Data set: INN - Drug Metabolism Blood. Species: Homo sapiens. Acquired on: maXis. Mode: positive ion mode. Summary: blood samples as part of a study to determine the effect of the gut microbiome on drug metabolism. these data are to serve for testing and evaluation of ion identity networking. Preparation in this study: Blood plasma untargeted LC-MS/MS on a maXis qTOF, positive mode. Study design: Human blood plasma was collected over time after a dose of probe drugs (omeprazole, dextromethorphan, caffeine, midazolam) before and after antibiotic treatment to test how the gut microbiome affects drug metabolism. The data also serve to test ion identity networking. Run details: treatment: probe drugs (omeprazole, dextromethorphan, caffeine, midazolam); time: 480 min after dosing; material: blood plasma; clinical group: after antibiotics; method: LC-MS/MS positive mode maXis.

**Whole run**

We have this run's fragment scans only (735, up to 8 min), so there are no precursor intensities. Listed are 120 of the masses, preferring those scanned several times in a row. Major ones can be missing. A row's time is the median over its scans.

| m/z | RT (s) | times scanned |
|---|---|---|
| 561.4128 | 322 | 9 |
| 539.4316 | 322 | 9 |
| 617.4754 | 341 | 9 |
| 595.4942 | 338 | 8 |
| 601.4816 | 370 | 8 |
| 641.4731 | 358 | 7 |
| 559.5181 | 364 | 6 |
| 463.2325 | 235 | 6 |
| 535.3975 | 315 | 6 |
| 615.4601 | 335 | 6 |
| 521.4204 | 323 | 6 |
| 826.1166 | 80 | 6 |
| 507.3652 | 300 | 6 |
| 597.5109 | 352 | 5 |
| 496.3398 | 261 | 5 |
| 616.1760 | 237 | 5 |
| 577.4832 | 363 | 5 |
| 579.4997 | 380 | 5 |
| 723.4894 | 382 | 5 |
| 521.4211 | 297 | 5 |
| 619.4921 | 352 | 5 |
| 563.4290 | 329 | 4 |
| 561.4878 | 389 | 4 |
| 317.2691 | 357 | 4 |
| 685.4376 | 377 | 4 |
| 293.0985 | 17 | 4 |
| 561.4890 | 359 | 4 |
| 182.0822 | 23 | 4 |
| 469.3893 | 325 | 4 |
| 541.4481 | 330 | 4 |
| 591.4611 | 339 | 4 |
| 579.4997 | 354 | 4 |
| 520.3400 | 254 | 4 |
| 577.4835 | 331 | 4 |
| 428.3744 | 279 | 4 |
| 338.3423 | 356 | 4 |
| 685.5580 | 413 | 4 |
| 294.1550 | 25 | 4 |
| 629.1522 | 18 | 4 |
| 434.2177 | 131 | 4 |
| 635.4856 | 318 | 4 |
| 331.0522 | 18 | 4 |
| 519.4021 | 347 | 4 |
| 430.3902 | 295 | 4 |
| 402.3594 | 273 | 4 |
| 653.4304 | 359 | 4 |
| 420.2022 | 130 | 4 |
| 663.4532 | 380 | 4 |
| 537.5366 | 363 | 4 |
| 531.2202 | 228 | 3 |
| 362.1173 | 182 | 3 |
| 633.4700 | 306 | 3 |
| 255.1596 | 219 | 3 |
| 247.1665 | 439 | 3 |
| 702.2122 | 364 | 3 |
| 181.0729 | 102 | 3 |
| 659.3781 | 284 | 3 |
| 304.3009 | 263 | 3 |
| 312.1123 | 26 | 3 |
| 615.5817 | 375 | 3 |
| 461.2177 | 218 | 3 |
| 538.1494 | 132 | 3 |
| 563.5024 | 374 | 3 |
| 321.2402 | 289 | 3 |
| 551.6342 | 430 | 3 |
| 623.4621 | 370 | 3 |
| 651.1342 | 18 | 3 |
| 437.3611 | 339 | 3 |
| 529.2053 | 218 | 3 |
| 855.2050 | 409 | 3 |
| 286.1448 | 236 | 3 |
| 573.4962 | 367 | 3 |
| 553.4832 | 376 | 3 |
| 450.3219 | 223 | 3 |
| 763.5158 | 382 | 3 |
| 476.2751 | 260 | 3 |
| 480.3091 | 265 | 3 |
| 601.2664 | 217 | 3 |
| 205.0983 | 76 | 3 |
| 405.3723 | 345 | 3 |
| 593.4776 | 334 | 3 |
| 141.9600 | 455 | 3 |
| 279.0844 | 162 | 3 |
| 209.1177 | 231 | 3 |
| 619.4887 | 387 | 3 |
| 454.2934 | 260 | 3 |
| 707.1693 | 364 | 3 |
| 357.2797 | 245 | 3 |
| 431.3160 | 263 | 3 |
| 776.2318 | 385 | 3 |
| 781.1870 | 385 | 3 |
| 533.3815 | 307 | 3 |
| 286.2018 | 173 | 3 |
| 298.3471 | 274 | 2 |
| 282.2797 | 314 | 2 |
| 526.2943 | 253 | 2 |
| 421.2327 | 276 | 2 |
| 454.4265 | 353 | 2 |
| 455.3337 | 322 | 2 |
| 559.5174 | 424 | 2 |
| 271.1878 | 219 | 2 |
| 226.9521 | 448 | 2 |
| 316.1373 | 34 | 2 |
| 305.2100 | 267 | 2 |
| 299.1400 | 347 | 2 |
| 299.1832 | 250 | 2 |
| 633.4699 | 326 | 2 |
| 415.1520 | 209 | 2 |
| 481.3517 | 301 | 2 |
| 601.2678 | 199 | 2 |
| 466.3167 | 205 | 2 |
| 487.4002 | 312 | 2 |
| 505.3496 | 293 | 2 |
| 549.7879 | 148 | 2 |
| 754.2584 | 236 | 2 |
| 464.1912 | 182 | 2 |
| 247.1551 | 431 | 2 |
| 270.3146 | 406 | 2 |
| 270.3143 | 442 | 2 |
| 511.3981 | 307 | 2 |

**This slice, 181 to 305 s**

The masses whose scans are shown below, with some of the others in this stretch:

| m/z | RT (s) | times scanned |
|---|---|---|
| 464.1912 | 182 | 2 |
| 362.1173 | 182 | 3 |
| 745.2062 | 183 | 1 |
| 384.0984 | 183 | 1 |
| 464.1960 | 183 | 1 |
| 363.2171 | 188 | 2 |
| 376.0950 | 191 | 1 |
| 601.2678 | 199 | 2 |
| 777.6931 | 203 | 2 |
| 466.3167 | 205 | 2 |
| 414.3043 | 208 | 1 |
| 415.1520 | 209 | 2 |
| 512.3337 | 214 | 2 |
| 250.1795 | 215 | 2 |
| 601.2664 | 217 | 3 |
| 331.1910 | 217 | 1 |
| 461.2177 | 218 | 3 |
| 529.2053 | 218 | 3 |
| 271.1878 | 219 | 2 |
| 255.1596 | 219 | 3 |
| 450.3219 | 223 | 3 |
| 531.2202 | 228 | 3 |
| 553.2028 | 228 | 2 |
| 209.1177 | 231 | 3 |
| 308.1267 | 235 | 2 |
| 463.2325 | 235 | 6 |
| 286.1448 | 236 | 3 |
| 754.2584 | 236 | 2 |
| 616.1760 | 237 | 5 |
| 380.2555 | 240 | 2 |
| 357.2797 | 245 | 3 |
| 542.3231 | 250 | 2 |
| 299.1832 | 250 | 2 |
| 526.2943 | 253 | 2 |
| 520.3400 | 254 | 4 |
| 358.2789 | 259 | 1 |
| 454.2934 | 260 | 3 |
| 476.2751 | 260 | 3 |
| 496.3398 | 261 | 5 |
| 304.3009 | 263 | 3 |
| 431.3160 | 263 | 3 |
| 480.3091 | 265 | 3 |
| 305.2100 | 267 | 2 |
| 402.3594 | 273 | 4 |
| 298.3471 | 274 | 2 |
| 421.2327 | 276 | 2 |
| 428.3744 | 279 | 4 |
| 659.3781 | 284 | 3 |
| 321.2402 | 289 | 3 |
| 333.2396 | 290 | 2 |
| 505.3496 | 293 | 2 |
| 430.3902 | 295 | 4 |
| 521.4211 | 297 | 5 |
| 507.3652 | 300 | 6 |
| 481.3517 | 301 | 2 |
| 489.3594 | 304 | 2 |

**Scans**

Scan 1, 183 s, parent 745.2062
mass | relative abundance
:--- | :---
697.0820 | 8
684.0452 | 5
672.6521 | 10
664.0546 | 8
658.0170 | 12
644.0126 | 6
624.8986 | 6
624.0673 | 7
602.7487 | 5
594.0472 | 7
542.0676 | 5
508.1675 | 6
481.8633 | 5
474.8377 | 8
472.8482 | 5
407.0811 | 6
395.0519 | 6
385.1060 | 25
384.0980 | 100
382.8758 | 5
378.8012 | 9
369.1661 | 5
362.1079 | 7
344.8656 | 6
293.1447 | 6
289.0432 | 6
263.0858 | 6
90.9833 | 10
Likely Omeprazole sulfone, COc1ccc2nc(S(=O)(=O)Cc3ncc(C)c(OC)c3C)[nH]c2c1 (C17H19N3O4S, [2M+Na]+). Class: Benzimidazoles. This ion alone may not settle the call.

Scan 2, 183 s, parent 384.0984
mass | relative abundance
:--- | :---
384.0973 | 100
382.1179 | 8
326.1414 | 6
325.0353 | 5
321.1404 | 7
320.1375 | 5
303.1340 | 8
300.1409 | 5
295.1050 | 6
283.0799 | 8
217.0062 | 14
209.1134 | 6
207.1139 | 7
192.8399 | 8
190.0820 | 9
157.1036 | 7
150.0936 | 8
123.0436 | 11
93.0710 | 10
Elutes with scan 1, and the two masses fit one molecule, C17H19N3O4S, as [2M+Na]+ there and [M+Na]+ here. Likely Omeprazole sulfone, COc1ccc2nc(S(=O)(=O)Cc3ncc(C)c(OC)c3C)[nH]c2c1 (C17H19N3O4S, [M+Na]+).
Assigned peaks: 93.0710: C7H9+; 123.0436: C7H7O2+; 303.1340: C16H19N2O4+ (CNNaS lost); 320.1375: C17H19N3NaO2+ (O2S lost); 384.0973: C17H19N3NaO4S+ (precursor)
Chance of each structure for C17H19N3O4S [M+Na]+: Omeprazole sulfone, COc1ccc2nc(S(=O)(=O)Cc3ncc(C)c(OC)c3C)[nH]c2c1: 0.79; other: 0.21

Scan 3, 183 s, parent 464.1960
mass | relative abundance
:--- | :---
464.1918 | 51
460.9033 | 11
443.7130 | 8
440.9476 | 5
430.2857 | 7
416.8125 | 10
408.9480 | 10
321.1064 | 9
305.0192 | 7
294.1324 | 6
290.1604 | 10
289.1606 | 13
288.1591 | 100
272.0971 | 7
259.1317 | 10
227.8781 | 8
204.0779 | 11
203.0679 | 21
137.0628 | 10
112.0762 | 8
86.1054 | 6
C23H30NO9+; most likely C23H29NO9 as [M+H]+. No structure assigned. Class: Organooxygen compounds.
Assigned peaks: 112.0762: C6H10NO+; 259.1317: C16H19O3+; 272.0971: C8H18NO9+ (C15H12 lost); 288.1591: C17H22NO3+ (C6H8O6 lost); 290.1604: C13H24NO6+ (C10H6O3 lost); 294.1324: C15H20NO5+ (C8H10O4 lost); 464.1918: C23H30NO9+ (precursor)
Chance of each structure for C23H29NO9 [M+H]+: COc1cc(C=CC=CC(=O)N2CCCCC2)ccc1OC1OC(C(=O)O)C(O)C(O)C1O (in silico): 0.20; other: 0.80

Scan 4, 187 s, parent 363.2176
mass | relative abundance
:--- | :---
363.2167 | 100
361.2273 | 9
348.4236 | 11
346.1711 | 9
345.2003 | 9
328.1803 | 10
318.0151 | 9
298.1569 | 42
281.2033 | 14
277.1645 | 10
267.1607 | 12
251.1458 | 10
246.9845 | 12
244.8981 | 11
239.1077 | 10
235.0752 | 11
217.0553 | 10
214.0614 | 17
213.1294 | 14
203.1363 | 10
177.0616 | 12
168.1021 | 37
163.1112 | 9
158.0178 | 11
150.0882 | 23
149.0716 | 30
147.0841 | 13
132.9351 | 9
Tentative composition C21H31O5+. This scan alone may not settle the call.

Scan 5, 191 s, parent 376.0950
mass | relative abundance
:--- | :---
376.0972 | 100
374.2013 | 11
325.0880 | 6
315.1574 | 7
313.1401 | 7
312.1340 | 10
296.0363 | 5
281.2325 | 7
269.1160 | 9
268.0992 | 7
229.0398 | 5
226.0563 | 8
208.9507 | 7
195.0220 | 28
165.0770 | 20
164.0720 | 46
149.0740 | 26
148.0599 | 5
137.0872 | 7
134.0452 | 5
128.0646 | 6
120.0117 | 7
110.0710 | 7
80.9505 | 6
Formula candidates: C15H17F3N3O3S+, score 0.78; C17H18N3O5S+, score 0.09. Top candidate: [M+H]+ of C15H16F3N3O3S. Assuming C15H17F3N3O3S+: peaks explained: 312.1340 C15H17F3N3O+, 296.0363 C14H9F3NOS+, 149.0740 C5H13N2OS+, 148.0599 C6H11FNS+, 137.0872 C5H11F2N2+, 120.0117 C3H6NO2S+.

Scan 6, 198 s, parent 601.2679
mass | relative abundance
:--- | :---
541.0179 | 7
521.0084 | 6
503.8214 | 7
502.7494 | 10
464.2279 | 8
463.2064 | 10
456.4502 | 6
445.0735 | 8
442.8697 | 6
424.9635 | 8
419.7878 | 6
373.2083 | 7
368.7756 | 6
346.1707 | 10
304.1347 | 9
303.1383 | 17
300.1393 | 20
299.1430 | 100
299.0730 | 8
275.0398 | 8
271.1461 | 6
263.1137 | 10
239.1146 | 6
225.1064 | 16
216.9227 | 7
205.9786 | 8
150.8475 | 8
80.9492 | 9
Tentative composition C33H37N4O7+. This scan alone may not settle the call.
Assigned peaks: 225.1064: C7H17N2O6+; 275.0398: C11H7N4O5+; 299.1430: C22H19O+; 300.1393: C21H18NO+; 303.1383: C21H19O2+; 304.1347: C20H18NO2+; 445.0735: C22H13N4O7+ (C11H24 lost); 463.2064: C30H27N2O3+ (C3H10N2O4 lost)

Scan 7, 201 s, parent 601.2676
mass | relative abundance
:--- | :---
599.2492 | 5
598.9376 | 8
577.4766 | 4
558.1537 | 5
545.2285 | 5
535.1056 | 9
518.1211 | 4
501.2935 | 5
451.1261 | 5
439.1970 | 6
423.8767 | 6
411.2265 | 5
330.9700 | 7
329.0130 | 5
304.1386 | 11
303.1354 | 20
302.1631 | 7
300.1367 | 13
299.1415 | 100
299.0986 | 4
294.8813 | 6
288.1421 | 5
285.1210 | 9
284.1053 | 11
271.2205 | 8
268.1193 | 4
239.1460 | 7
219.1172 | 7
Tentative composition C33H37N4O7+. Class: Tetrapyrroles and derivatives. This scan alone may not settle the call.
Assigned peaks: 219.1172: C17H15+; 288.1421: C13H22NO6+; 299.0986: C11H15N4O6+; 304.1386: C13H22NO7+; 451.1261: C22H19N4O7+ (C11H18 lost); 545.2285: C31H33N2O7+ (C2H4N2 lost)

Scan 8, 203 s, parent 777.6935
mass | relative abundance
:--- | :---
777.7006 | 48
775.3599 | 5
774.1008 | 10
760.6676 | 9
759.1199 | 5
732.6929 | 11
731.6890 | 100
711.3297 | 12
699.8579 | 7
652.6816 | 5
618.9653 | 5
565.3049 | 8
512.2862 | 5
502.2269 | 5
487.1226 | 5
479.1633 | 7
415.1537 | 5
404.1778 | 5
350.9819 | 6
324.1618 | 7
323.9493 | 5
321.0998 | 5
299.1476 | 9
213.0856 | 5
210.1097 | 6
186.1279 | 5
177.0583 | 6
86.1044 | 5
Ion formula C47H94NaO6+; adduct and structure open. This scan alone may not settle the call.
Assigned peaks: 731.6890: C46H92NaO4+ (CH2O2 lost); 777.7006: C47H94NaO6+ (precursor)

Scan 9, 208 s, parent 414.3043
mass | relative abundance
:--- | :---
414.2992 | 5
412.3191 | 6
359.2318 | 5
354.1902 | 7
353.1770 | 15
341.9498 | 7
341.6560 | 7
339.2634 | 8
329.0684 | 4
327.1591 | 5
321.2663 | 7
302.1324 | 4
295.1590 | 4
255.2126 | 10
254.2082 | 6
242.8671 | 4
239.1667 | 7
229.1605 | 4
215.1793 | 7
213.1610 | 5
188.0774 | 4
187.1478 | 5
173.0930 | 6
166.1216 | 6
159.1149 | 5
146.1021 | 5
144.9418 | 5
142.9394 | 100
Tentative composition C26H40NO3+. This scan alone may not settle the call. Much of the strong signal is not assigned to this ion.

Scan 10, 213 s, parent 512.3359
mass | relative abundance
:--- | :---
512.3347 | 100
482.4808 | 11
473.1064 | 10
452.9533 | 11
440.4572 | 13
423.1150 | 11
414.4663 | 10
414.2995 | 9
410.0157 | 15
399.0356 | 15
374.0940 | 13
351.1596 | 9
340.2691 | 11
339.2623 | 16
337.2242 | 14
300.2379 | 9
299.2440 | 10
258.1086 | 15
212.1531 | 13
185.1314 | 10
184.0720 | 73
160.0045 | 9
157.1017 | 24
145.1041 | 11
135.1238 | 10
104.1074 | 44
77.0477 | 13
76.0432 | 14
Tentative composition C24H51NO8P+.
Assigned peaks: 104.1074: C5H14NO+; 157.1017: C12H13+; 184.0720: C5H15NO4P+; 185.1314: C14H17+; 258.1086: C8H21NO6P+; 339.2623: C17H40O4P+ (C7H11NO4 lost); 414.2995: C19H45NO6P+ (C5H6O2 lost); 512.3347: C24H51NO8P+ (precursor)

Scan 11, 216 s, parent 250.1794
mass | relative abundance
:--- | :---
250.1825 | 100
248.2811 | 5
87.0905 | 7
Tentative composition C15H24NO2+. This scan alone may not settle the call.

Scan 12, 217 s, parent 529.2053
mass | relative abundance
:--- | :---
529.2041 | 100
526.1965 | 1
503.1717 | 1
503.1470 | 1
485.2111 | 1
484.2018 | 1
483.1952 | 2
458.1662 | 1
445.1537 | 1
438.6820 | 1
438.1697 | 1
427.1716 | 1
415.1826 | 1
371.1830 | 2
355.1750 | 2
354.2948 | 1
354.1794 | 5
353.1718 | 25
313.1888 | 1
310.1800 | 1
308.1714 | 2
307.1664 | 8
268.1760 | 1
Tentative composition C26H34NaO10+. This scan alone may not settle the call.
Assigned peaks: 353.1718: C20H26NaO4+ (C6H8O6 lost); 483.1952: C25H32NaO8+ (CH2O2 lost); 485.2111: C25H34NaO8+ (CO2 lost); 529.2041: C26H34NaO10+ (precursor)

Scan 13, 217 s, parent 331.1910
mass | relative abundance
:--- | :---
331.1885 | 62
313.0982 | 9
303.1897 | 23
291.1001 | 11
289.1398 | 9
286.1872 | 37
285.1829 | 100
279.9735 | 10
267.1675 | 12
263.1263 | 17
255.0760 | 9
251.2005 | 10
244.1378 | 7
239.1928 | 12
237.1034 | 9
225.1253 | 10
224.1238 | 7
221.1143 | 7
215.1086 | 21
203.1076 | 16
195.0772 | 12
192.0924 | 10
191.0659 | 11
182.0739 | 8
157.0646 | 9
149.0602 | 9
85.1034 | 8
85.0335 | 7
Tentatively Carnosol, CC(C)c1cc2c(c(O)c1O)C13CCCC(C)(C)C1CC2OC3=O (C20H26O4, [M+H]+). Class: Prenol lipids.
Assigned peaks: 149.0602: C9H9O2+ (C11H18O2 lost); 157.0646: C11H9O+ (C9H18O3 lost); 203.1076: C13H15O2+ (C7H12O2 lost); 215.1086: C14H15O2+ (C6H12O2 lost); 225.1253: C16H17O+ (C4H10O3 lost); 263.1263: C15H19O4+ (C5H8 lost); 285.1829: C19H25O2+ (CH2O2 lost); 331.1885: C20H27O4+ (precursor)
Chance of each structure for C20H26O4 [M+H]+: Carnosol, CC(C)c1cc2c(c(O)c1O)C13CCCC(C)(C)C1CC2OC3=O: 0.54; CC(C)c1cc(O)c2c(c1O)C1CC3C(C)(C)CCCC23C(=O)O1: 0.04; other: 0.42

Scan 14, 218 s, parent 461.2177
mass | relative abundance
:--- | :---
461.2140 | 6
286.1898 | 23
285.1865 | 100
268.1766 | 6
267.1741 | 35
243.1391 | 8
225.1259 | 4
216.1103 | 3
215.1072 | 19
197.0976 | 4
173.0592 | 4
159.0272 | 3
C25H33O8+; most likely C25H32O8 as [M+H]+. No structure assigned.
Assigned peaks: 173.0592: C11H9O2+; 197.0976: C14H13O+; 215.1072: C14H15O2+; 243.1391: C16H19O2+; 267.1741: C19H23O+ (C6H10O7 lost); 285.1865: C19H25O2+ (C6H8O6 lost); 461.2140: C25H33O8+ (precursor)

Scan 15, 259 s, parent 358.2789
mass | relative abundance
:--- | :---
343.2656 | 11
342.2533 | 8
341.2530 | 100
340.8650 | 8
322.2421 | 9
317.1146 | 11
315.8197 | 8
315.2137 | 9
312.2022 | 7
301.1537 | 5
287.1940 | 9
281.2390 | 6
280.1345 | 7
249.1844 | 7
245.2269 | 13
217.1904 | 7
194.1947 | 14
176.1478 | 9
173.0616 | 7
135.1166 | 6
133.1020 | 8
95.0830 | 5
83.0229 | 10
Precursor loses NH3 to 341.2530. Fragments with one fitting formula: 83.0229 C3H3N2O+. Formula candidates: C20H40NO2S+, score 0.37.

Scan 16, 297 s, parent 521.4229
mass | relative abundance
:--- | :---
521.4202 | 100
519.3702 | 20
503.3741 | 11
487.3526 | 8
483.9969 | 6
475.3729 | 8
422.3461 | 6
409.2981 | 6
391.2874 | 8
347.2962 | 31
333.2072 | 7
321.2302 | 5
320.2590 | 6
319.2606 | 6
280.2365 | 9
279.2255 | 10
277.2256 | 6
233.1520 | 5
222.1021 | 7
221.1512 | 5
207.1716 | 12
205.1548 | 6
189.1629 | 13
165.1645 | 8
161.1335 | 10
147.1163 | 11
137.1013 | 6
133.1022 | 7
Tentative composition C32H57O5+. This scan alone may not settle the call.

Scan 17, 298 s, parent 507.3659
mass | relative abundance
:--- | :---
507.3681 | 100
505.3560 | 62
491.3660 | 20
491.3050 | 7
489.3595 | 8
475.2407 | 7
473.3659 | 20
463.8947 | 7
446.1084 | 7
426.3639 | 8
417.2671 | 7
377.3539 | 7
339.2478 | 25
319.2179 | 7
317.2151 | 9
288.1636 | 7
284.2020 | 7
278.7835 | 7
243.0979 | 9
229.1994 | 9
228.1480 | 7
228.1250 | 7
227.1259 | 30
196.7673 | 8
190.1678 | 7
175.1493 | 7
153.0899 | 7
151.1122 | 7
Tentative composition C28H52NaO6+. This scan alone may not settle the call.

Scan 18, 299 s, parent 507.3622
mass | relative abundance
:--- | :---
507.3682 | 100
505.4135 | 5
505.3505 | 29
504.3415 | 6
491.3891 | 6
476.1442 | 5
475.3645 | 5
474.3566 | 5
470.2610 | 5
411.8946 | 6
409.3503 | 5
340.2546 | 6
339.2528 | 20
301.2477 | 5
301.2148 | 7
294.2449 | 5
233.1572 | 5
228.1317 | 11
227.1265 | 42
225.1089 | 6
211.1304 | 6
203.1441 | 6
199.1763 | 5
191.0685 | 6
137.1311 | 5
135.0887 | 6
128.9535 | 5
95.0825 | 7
Tentative composition C28H52NaO6+. This scan alone may not settle the call.

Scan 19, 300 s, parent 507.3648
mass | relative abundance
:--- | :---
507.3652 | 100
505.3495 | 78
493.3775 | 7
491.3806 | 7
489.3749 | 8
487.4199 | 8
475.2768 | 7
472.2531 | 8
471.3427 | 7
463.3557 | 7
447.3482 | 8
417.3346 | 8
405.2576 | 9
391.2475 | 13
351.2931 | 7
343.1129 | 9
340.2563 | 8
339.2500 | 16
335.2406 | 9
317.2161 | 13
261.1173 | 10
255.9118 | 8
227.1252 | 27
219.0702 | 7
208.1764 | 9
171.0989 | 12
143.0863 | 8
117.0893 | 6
Tentative composition C28H52NaO6+. This scan alone may not settle the call.

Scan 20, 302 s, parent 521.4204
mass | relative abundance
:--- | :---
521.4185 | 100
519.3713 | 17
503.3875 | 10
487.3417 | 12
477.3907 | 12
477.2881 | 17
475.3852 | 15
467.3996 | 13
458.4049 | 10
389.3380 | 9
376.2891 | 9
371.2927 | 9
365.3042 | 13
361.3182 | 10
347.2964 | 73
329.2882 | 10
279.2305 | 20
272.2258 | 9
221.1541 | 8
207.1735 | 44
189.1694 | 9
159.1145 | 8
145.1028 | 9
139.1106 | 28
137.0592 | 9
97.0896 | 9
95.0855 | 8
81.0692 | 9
Tentative composition C32H57O5+. This scan alone may not settle the call.
Assigned peaks: 81.0692: C6H9+; 95.0855: C7H11+; 137.0592: C8H9O2+; 139.1106: C9H15O+; 145.1028: C11H13+; 207.1735: C14H23O+; 221.1541: C14H21O2+; 279.2305: C18H31O2+; 347.2964: C23H39O2+ (C9H18O3 lost); 365.3042: C23H41O3+ (C9H16O2 lost); 389.3380: C26H45O2+ (C6H12O3 lost); 477.3907: C30H53O4+ (C2H4O lost); 521.4185: C32H57O5+ (precursor)
Chance of each structure for C32H56O5 [M+H]+: CCCCCCCCOC(=O)CCC(C)C1CCC2C3C(O)CC4CC(O)CCC4(C)C3CC(O)C12C: 0.11; other: 0.89

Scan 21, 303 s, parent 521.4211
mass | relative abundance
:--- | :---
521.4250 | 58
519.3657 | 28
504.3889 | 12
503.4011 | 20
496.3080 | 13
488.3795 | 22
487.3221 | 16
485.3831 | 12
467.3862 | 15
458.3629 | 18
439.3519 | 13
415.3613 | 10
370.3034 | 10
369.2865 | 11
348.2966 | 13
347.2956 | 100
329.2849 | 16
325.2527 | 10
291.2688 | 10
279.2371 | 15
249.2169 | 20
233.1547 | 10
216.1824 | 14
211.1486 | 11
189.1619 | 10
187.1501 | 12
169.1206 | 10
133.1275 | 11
Tentative composition C32H57O5+. This scan alone may not settle the call.

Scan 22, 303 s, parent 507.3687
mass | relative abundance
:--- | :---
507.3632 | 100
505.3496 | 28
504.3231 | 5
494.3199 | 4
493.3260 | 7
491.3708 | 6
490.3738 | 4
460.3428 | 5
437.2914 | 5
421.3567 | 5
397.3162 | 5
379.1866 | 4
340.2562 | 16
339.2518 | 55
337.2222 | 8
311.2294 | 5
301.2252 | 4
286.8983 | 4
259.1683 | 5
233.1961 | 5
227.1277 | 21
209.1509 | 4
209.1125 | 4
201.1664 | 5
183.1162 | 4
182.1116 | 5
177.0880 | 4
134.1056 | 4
Tentative composition C28H52NaO6+. This scan alone may not settle the call.
Assigned peaks: 177.0880: C9H14NaO2+; 209.1509: C11H22NaO2+; 421.3567: C23H49O6+ (C5H3Na lost); 437.2914: C23H42NaO6+ (C5H10 lost); 507.3632: C28H52NaO6+ (precursor)

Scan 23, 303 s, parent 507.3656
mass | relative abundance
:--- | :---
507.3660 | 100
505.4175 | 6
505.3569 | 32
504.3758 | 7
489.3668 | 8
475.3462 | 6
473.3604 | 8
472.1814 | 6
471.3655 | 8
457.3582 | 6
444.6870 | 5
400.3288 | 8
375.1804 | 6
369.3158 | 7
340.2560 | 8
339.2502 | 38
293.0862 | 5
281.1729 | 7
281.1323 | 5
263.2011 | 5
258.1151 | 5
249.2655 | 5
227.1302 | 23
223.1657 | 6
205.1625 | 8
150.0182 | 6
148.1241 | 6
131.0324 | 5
Tentative composition C28H52NaO6+. This scan alone may not settle the call.

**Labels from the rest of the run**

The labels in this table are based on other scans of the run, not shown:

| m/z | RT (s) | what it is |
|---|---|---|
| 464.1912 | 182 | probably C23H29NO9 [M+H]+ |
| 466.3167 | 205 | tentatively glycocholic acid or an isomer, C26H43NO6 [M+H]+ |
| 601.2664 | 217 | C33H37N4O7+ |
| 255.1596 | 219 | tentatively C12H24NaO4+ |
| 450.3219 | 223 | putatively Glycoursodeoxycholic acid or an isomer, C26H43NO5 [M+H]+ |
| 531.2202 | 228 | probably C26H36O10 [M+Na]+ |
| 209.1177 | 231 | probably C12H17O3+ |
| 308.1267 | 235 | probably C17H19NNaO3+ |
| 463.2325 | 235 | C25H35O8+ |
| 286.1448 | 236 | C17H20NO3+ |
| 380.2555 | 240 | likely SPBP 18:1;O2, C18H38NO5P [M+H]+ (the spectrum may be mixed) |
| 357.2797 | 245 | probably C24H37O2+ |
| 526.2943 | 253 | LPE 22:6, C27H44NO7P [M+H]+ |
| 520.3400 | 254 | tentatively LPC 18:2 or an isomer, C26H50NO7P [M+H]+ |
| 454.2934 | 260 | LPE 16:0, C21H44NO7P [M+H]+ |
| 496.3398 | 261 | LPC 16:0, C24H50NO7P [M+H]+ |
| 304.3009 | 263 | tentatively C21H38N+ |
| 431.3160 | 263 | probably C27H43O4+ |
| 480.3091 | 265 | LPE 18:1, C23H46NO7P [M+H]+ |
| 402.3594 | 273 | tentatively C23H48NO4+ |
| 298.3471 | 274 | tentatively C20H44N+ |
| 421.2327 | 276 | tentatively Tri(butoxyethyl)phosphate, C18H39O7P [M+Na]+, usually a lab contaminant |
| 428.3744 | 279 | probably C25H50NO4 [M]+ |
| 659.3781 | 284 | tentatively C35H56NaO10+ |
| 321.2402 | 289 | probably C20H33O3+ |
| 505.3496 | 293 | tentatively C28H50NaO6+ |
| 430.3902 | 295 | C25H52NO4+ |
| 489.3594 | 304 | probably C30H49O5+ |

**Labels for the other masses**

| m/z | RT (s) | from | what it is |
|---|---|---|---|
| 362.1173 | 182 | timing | probably [M+H]+ of the molecule that gives 384.0984 (likely Omeprazole sulfone) |
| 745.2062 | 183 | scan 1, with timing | probably [2M+Na]+ of the molecule that gives 384.0984 (likely Omeprazole sulfone) |
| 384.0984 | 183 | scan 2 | likely Omeprazole sulfone, C17H19N3O4S [M+Na]+ |
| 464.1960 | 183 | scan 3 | probably C23H29NO9 [M+H]+ |
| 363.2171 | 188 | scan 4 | tentatively C21H31O5+ |
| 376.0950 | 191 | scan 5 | unknown |
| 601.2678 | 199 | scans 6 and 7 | tentatively C33H37N4O7+ |
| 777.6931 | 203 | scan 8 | probably C47H94NaO6+ |
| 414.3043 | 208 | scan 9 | tentatively C26H40NO3+ (the spectrum may be mixed) |
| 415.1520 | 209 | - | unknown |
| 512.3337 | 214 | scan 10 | tentatively C24H51NO8P+ |
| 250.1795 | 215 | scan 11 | tentatively C15H24NO2+ |
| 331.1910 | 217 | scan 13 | tentatively Carnosol, C20H26O4 [M+H]+ |
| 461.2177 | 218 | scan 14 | probably C25H32O8 [M+H]+ |
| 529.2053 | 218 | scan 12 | tentatively C26H34NaO10+ |
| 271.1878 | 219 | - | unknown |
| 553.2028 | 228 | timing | probably [M+2Na-H]+ of the molecule that gives 531.2202 (C26H36O10) |
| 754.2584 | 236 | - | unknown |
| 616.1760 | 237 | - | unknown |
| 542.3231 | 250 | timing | probably [M+Na]+ of the molecule that gives 520.3400 (tentatively LPC 18:2 or an isomer) |
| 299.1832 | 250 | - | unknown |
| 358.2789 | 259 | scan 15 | unknown |
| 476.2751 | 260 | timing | probably [M+Na]+ of the molecule that gives 454.2934 (LPE 16:0) |
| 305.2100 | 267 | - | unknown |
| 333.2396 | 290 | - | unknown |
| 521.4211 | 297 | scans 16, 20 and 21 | tentatively C32H57O5+ |
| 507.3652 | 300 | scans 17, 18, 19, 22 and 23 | tentatively C28H52NaO6+ |
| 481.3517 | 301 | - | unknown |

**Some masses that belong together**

- At 183 s, 3 masses probably come from one molecule, likely Omeprazole sulfone (C17H19N3O4S): 384.0984 [M+Na]+, 362.1173 [M+H]+ and 745.2062 [2M+Na]+.
- At 228 s, 2 masses probably come from one molecule, C26H36O10: 531.2202 [M+Na]+ and 553.2028 [M+2Na-H]+.
- At 254 s, 2 masses probably come from one molecule, tentatively LPC 18:2 or an isomer (C26H50NO7P): 520.3400 [M+H]+ and 542.3231 [M+Na]+.
- At 260 s, 2 masses probably come from one molecule, LPE 16:0 (C21H44NO7P): 454.2934 [M+H]+ and 476.2751 [M+Na]+.